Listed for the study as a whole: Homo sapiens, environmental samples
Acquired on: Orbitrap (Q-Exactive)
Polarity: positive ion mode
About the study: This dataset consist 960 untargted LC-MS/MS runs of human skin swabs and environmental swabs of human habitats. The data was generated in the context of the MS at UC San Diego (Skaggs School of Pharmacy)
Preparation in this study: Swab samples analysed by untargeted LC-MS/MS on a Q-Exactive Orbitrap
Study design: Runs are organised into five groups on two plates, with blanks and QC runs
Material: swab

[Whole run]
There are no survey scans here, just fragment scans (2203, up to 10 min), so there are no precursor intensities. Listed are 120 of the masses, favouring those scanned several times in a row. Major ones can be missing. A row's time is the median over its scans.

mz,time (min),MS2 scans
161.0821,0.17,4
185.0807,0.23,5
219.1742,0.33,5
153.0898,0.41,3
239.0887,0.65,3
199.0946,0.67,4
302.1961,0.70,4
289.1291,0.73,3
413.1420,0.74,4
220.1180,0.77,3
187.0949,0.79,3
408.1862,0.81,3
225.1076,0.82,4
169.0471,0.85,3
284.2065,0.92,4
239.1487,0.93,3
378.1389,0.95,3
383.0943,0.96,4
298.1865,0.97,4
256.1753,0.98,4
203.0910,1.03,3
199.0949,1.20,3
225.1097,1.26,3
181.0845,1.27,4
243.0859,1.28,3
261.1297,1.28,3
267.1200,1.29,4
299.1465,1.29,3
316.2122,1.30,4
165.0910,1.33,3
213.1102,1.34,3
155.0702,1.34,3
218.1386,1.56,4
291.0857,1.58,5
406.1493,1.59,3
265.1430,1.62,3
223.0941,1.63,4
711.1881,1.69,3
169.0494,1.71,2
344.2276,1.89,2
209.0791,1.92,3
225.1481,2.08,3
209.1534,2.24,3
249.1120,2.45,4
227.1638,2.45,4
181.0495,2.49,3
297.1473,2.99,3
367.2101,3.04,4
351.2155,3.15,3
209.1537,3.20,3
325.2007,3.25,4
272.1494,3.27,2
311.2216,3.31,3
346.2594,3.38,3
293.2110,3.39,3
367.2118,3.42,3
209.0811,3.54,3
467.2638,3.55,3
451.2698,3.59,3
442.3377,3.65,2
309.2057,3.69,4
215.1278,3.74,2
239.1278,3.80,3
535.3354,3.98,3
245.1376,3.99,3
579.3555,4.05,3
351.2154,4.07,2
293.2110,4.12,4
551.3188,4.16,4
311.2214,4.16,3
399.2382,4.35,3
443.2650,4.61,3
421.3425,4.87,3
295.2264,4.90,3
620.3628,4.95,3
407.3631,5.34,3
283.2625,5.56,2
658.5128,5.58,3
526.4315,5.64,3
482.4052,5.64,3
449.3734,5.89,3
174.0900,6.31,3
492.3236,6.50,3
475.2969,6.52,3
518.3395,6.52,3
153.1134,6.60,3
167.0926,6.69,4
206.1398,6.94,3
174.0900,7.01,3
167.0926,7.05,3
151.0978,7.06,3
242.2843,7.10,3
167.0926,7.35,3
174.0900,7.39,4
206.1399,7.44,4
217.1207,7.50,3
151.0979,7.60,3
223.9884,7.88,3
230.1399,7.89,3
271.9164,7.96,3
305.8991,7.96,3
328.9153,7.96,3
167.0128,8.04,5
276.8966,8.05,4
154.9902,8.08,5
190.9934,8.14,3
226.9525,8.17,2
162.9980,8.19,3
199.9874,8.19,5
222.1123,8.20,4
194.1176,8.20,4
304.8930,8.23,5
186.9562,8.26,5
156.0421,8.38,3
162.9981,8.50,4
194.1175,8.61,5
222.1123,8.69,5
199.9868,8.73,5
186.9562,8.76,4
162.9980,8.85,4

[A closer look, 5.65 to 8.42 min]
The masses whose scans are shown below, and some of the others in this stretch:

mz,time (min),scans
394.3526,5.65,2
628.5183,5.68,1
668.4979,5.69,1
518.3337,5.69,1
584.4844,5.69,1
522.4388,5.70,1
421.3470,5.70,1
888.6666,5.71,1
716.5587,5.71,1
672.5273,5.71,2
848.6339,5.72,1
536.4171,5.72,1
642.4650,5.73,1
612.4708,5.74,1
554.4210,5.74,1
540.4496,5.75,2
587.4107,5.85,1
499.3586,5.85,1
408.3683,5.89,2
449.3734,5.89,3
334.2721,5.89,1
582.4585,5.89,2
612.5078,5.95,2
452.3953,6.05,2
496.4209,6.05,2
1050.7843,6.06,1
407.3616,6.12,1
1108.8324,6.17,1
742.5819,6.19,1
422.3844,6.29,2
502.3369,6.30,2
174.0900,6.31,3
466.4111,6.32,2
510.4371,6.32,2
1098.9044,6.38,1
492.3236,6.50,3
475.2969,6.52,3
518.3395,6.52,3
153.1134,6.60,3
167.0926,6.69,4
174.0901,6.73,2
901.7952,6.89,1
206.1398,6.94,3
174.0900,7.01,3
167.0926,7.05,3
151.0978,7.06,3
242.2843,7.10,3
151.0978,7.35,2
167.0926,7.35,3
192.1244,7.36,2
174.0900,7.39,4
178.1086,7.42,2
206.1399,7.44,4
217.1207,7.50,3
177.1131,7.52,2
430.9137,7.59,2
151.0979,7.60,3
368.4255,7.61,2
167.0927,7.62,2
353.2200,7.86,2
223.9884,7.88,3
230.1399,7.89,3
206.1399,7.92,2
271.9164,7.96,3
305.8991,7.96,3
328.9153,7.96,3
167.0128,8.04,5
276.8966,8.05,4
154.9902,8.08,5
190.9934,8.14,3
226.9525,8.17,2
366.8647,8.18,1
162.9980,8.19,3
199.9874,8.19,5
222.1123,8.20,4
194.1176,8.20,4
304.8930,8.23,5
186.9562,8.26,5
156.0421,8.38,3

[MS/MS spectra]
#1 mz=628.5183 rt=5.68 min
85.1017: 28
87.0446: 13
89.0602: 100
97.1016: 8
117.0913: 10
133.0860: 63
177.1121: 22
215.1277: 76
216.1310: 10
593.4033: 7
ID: Fragments with one fitting formula: 117.0913 C6H13O2+, 97.1016 C7H13+, 89.0602 C4H9O2+, 87.0446 C4H7O2+, 85.1017 C6H13+. No formula scored well. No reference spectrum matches.

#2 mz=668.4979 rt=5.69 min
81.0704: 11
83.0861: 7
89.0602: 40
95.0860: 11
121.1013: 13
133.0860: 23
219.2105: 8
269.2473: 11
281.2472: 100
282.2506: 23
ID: Fragments with one fitting formula: 121.1013 C9H13+, 95.0860 C7H11+, 89.0602 C4H9O2+, 83.0861 C6H11+, 81.0704 C6H9+. No formula scored well. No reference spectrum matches.

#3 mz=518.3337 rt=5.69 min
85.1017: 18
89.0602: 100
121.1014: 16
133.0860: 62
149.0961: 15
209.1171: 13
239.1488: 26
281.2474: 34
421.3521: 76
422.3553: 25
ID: Tentatively CCCCCCCCCCCCCOCCOCCOCCOCCOCCOS(=O)(=O)O or a related isomer (C23H48O9S, [M+NH4]+). (p = 0.56). Likely class: Organic sulfuric acids and derivatives. This scan alone may not settle the call.
Peaks: 421.3521 C23H49O6+ (H3NO3S lost) | 281.2474 C18H33O2+ | 239.1488 C10H23O6+ | 209.1171 C12H17O3+ | 149.0961 C10H13O+ | 121.1014 C9H13+ | 89.0602 C4H9O2+ | 85.1017 C6H13+

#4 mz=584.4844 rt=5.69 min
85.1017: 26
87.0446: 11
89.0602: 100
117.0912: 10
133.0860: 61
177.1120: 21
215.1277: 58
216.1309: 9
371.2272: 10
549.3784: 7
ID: Fragments with one fitting formula: 117.0912 C6H13O2+, 89.0602 C4H9O2+, 87.0446 C4H7O2+, 85.1017 C6H13+. No formula scored well. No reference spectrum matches.

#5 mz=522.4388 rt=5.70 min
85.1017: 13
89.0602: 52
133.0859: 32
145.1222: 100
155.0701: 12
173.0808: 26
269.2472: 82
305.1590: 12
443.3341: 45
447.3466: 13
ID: Fragments with one fitting formula: 145.1222 C8H17O2+, 89.0602 C4H9O2+, 85.1017 C6H13+. No formula scored well. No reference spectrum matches.

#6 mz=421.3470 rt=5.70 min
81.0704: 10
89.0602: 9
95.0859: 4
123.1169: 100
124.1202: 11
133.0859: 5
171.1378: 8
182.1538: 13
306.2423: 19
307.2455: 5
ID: Fragments with one fitting formula: 123.1169 C9H15+, 89.0602 C4H9O2+, 81.0704 C6H9+. Ranked ion formulas (unconfirmed): C30H45O+ 0.32. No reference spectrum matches.

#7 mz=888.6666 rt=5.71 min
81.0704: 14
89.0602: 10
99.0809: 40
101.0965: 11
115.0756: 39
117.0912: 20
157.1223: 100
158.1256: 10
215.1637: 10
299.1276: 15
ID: Fragments with one fitting formula: 157.1223 C9H17O2+, 117.0912 C6H13O2+, 115.0756 C6H11O2+, 101.0965 C6H13O+, 99.0809 C6H11O+, 89.0602 C4H9O2+, 81.0704 C6H9+. No formula scored well. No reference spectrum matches.

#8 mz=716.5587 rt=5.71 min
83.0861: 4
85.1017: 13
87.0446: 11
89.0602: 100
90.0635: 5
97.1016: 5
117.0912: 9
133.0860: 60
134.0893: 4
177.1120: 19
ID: Fragments with one fitting formula: 117.0912 C6H13O2+, 89.0602 C4H9O2+, 87.0446 C4H7O2+, 85.1017 C6H13+. No formula scored well. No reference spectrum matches.

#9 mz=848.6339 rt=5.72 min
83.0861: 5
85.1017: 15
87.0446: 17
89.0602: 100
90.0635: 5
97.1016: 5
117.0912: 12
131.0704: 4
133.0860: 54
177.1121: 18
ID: C42H90NO15+; most likely C42H86O15 as [M+NH4]+. No structure assigned. (p = 0.77). Likely class: Organooxygen compounds.
Peaks: 177.1121 C8H17O4+ | 131.0704 C6H11O3+ | 117.0912 C6H13O2+ | 97.1016 C7H13+ | 89.0602 C4H9O2+ | 87.0446 C4H7O2+ | 85.1017 C6H13+ | 83.0861 C6H11+
Possible structures for C42H86O15 [M+NH4]+ (probability): CCCCCCCCCCCCCCOCCOCCOCCOCCOCCOCCOCCOCCOCCOCCOCCOCCOCCOCCO 0.47 | none of these 0.53

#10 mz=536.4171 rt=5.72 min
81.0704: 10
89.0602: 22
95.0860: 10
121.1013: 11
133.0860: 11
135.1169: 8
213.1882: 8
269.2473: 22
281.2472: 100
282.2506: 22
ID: C28H58NO8+; most likely C28H54O8 as [M+NH4]+. No structure assigned. (p = 0.80).
Peaks: 281.2472 C18H33O2+ | 269.2473 C17H33O2+ | 135.1169 C10H15+ | 121.1013 C9H13+ | 95.0860 C7H11+ | 81.0704 C6H9+
Possible structures for C28H54O8 [M+NH4]+ (probability): CCCCCCC=CCCCCCCCC(=O)OCCOCCOCCOCCOCCOCCO (in silico) 0.20 | none of these 0.80

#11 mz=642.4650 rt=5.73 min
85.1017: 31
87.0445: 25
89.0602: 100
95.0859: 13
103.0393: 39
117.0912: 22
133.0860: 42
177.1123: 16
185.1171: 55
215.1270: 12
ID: Fragments with one fitting formula: 117.0912 C6H13O2+, 103.0393 C4H7O3+, 95.0859 C7H11+, 89.0602 C4H9O2+, 87.0445 C4H7O2+, 85.1017 C6H13+. No formula scored well. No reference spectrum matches.

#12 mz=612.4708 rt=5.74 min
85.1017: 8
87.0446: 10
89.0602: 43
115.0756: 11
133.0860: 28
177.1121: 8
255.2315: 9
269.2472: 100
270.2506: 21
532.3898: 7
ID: Fragments with one fitting formula: 115.0756 C6H11O2+, 89.0602 C4H9O2+, 87.0446 C4H7O2+, 85.1017 C6H13+. No formula scored well. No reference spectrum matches.

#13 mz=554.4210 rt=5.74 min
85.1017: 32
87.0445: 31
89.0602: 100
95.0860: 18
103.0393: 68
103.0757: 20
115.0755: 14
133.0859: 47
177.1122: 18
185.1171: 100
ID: Fragments with one fitting formula: 115.0755 C6H11O2+, 103.0757 C5H11O2+, 103.0393 C4H7O3+, 95.0860 C7H11+, 89.0602 C4H9O2+, 87.0445 C4H7O2+, 85.1017 C6H13+. No formula scored well. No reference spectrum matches.

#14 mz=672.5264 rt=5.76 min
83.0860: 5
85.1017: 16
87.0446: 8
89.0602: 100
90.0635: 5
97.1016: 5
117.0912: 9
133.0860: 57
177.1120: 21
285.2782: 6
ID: C34H74NO11+; most likely C34H70O11 as [M+NH4]+. No structure assigned. (p = 0.89). Likely class: Organooxygen compounds.
Peaks: 285.2782 C18H37O2+ | 177.1120 C8H17O4+ | 117.0912 C6H13O2+ | 97.1016 C7H13+ | 89.0602 C4H9O2+ | 87.0446 C4H7O2+ | 85.1017 C6H13+ | 83.0860 C6H11+
Possible structures for C34H70O11 [M+NH4]+ (probability): CCCCCCCCCCCCCCOCCOCCOCCOCCOCCOCCOCCOCCOCCOCCO 0.28 | CCCCCCCCCCCCC(C)OCCOCCOCCOCCOCCOCCOCCOCCOCCOCCO (in silico) 0.05 | none of these 0.67

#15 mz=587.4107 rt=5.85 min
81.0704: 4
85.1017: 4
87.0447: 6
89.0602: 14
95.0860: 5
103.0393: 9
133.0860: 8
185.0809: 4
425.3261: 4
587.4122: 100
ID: Tentatively CCCCCCCCCCCCCCCC(=O)OCCOCCOCCOCCOCCOCCOCCO or a related isomer (C30H60O9, [M+Na]+). (p = 0.66). Likely class: Fatty Acyls. Another ion of the same compound would help confirm this.
Peaks: 587.4122 C30H60NaO9+ precursor | 185.0809 C9H13O4+ | 103.0393 C4H7O3+ | 95.0860 C7H11+ | 89.0602 C4H9O2+ | 87.0447 C4H7O2+ | 85.1017 C6H13+ | 81.0704 C6H9+

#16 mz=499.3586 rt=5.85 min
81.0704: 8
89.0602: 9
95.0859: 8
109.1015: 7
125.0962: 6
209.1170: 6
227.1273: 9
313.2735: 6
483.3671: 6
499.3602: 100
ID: Fragments with one fitting formula: 109.1015 C8H13+, 95.0859 C7H11+, 89.0602 C4H9O2+, 81.0704 C6H9+. Ranked ion formulas (unconfirmed): C26H52NaO7+ 0.09. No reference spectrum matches.

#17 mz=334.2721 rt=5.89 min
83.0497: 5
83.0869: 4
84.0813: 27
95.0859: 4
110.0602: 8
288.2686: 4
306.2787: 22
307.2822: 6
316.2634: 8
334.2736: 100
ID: Tentative composition C21H36NO2+. (p = 0.80).
Peaks: 334.2736 C21H36NO2+ precursor | 316.2634 C21H34NO+ (H2O lost) | 306.2787 C20H36NO+ (CO lost) | 288.2686 C20H34N+ (CH2O2 lost) | 110.0602 C6H8NO+ | 95.0859 C7H11+ | 84.0813 C5H10N+ | 83.0497 C5H7O+

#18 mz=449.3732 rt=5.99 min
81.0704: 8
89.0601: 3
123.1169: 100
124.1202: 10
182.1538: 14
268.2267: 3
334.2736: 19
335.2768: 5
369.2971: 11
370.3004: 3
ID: Tentatively CCCCCCCCCCCCC1CC(=O)N(C2CC(C)(C)N(C(C)=O)C(C)(C)C2)C1=O or a related isomer (C27H48N2O3, [M+H]+). (p = 0.52). Likely class: Pyrrolidines.
Peaks: 334.2736 C21H36NO2+ | 182.1538 C11H20NO+ | 123.1169 C9H15+ | 81.0704 C6H9+

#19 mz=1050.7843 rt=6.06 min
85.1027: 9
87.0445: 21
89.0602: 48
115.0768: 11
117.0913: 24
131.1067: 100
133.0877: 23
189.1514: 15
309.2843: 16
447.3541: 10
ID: Fragments with one fitting formula: 131.1067 C7H15O2+, 117.0913 C6H13O2+, 89.0602 C4H9O2+, 87.0445 C4H7O2+. No formula scored well. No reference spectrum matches.

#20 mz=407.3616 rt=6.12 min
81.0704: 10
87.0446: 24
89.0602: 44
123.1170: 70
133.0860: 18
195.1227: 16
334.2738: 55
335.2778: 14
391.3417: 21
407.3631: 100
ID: Fragments with one fitting formula: 123.1170 C9H15+, 89.0602 C4H9O2+, 87.0446 C4H7O2+, 81.0704 C6H9+. No formula scored well. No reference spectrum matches.

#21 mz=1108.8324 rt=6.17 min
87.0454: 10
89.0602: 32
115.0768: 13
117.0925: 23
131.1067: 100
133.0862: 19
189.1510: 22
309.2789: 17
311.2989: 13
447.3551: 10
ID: Fragments with one fitting formula: 131.1067 C7H15O2+, 89.0602 C4H9O2+. No formula scored well. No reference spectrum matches.

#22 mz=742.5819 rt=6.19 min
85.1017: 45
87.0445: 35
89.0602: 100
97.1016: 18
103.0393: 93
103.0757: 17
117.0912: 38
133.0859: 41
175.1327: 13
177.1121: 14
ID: Ranked ion formulas (unconfirmed): C42H80NO9+ 0.82. Top candidate: [M+H]+ of C42H79NO9. Assuming C42H80NO9+: assigned ions: 175.1327 C9H19O3+, 117.0912 C6H13O2+, 103.0757 C5H11O2+, 103.0393 C4H7O3+, 97.1016 C7H13+, 87.0445 C4H7O2+, 85.1017 C6H13+. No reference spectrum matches.

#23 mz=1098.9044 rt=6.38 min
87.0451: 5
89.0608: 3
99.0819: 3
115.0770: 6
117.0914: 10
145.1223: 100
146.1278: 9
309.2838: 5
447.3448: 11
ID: Fragments with one fitting formula: 145.1223 C8H17O2+, 117.0914 C6H13O2+. No formula scored well. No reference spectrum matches.

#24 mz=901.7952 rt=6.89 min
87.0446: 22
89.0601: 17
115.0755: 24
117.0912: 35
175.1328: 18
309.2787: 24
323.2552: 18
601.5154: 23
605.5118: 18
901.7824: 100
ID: Fragments with one fitting formula: 117.0912 C6H13O2+, 115.0755 C6H11O2+, 89.0601 C4H9O2+, 87.0446 C4H7O2+. No formula scored well. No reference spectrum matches.

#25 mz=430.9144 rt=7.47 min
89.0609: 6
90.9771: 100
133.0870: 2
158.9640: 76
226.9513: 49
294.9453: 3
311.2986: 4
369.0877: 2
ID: Likely salt cluster ion. (p = 0.84)

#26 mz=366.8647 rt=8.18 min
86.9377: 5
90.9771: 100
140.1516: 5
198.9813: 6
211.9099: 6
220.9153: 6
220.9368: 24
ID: Likely inorganic or metal-containing ion. (p = 0.65)

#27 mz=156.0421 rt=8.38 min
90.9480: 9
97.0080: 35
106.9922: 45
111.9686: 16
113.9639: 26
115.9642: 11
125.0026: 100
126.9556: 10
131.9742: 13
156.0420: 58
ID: No formula scored well. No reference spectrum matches.

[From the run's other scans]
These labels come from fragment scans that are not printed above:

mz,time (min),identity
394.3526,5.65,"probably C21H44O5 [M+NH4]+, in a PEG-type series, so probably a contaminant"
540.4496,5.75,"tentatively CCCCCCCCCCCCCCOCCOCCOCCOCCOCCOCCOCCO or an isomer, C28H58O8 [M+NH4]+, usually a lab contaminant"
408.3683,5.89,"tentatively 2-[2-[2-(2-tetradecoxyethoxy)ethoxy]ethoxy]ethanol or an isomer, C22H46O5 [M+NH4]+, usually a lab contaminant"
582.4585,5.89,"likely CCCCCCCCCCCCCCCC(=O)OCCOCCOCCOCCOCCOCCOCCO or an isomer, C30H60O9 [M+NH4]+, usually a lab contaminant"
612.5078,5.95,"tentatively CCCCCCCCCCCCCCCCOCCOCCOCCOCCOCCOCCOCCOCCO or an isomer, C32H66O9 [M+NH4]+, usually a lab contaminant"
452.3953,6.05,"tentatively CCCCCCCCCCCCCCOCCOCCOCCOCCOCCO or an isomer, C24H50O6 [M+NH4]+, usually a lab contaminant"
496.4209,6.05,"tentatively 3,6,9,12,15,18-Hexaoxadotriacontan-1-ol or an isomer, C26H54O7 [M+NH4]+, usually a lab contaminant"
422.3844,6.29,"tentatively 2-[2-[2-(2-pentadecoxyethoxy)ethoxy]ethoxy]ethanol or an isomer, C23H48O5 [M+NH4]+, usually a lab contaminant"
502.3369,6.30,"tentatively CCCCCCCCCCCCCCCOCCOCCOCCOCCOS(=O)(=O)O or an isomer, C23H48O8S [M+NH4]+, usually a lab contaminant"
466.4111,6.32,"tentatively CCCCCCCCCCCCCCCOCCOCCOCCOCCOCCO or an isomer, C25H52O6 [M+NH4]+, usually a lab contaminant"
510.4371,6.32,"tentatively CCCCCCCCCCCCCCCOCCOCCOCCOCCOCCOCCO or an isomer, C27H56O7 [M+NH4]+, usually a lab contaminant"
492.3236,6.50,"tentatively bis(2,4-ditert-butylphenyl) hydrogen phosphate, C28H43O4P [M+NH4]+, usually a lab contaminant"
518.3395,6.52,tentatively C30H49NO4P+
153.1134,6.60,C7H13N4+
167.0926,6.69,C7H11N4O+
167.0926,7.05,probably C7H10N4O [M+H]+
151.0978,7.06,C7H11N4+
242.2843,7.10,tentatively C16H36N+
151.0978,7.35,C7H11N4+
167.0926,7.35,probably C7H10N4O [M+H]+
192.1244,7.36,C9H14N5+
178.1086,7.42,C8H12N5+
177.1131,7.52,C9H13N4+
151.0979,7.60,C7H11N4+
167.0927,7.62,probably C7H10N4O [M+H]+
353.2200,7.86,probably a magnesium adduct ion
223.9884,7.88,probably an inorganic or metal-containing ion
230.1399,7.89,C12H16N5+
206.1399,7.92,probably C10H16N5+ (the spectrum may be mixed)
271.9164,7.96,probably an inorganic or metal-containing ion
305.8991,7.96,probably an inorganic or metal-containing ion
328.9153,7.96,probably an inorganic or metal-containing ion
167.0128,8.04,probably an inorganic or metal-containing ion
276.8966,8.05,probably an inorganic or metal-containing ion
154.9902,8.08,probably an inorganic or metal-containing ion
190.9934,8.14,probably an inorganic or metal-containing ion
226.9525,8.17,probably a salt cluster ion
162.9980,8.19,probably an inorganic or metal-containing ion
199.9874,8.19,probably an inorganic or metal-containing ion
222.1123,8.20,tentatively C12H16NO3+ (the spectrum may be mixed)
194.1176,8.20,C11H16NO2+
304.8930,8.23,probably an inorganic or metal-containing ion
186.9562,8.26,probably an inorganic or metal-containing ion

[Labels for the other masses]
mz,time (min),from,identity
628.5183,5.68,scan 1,unknown
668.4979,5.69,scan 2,unknown
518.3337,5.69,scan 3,"tentatively CCCCCCCCCCCCCOCCOCCOCCOCCOCCOS(=O)(=O)O or an isomer, C23H48O9S [M+NH4]+, usually a lab contaminant"
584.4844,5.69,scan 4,unknown
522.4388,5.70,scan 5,unknown
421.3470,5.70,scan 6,unknown
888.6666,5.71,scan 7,unknown
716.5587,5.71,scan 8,unknown
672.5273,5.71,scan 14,"probably C34H70O11 [M+NH4]+, in a PEG-type series, so probably a contaminant"
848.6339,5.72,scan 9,probably C42H86O15 [M+NH4]+
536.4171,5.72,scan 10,probably C28H54O8 [M+NH4]+
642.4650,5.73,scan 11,unknown
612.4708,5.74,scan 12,unknown
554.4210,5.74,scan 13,unknown
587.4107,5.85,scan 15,"tentatively CCCCCCCCCCCCCCCC(=O)OCCOCCOCCOCCOCCOCCOCCO or an isomer, C30H60O9 [M+Na]+, usually a lab contaminant"
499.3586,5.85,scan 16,unknown
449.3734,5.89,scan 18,"tentatively CCCCCCCCCCCCC1CC(=O)N(C2CC(C)(C)N(C(C)=O)C(C)(C)C2)C1=O or an isomer, C27H48N2O3 [M+H]+, usually a lab contaminant"
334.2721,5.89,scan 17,tentatively C21H36NO2+
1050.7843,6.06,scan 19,unknown
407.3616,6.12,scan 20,unknown
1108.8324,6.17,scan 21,unknown
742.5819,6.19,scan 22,unknown
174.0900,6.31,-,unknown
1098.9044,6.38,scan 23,unknown
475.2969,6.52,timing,"probably [M+H]+ of the molecule that gives 492.3236 (C28H43O4P), usually a lab contaminant"
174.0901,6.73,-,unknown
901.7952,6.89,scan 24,unknown
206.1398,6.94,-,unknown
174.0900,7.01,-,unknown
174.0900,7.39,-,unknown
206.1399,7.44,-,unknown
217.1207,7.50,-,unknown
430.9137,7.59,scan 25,probably a salt cluster ion
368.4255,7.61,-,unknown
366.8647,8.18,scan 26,probably an inorganic or metal-containing ion
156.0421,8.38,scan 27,unknown

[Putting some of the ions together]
- At 6.50 min, 2 masses probably come from one molecule, tentatively bis(2,4-ditert-butylphenyl) hydrogen phosphate (C28H43O4P), usually a lab contaminant: 492.3236 [M+NH4]+ and 475.2969 [M+H]+.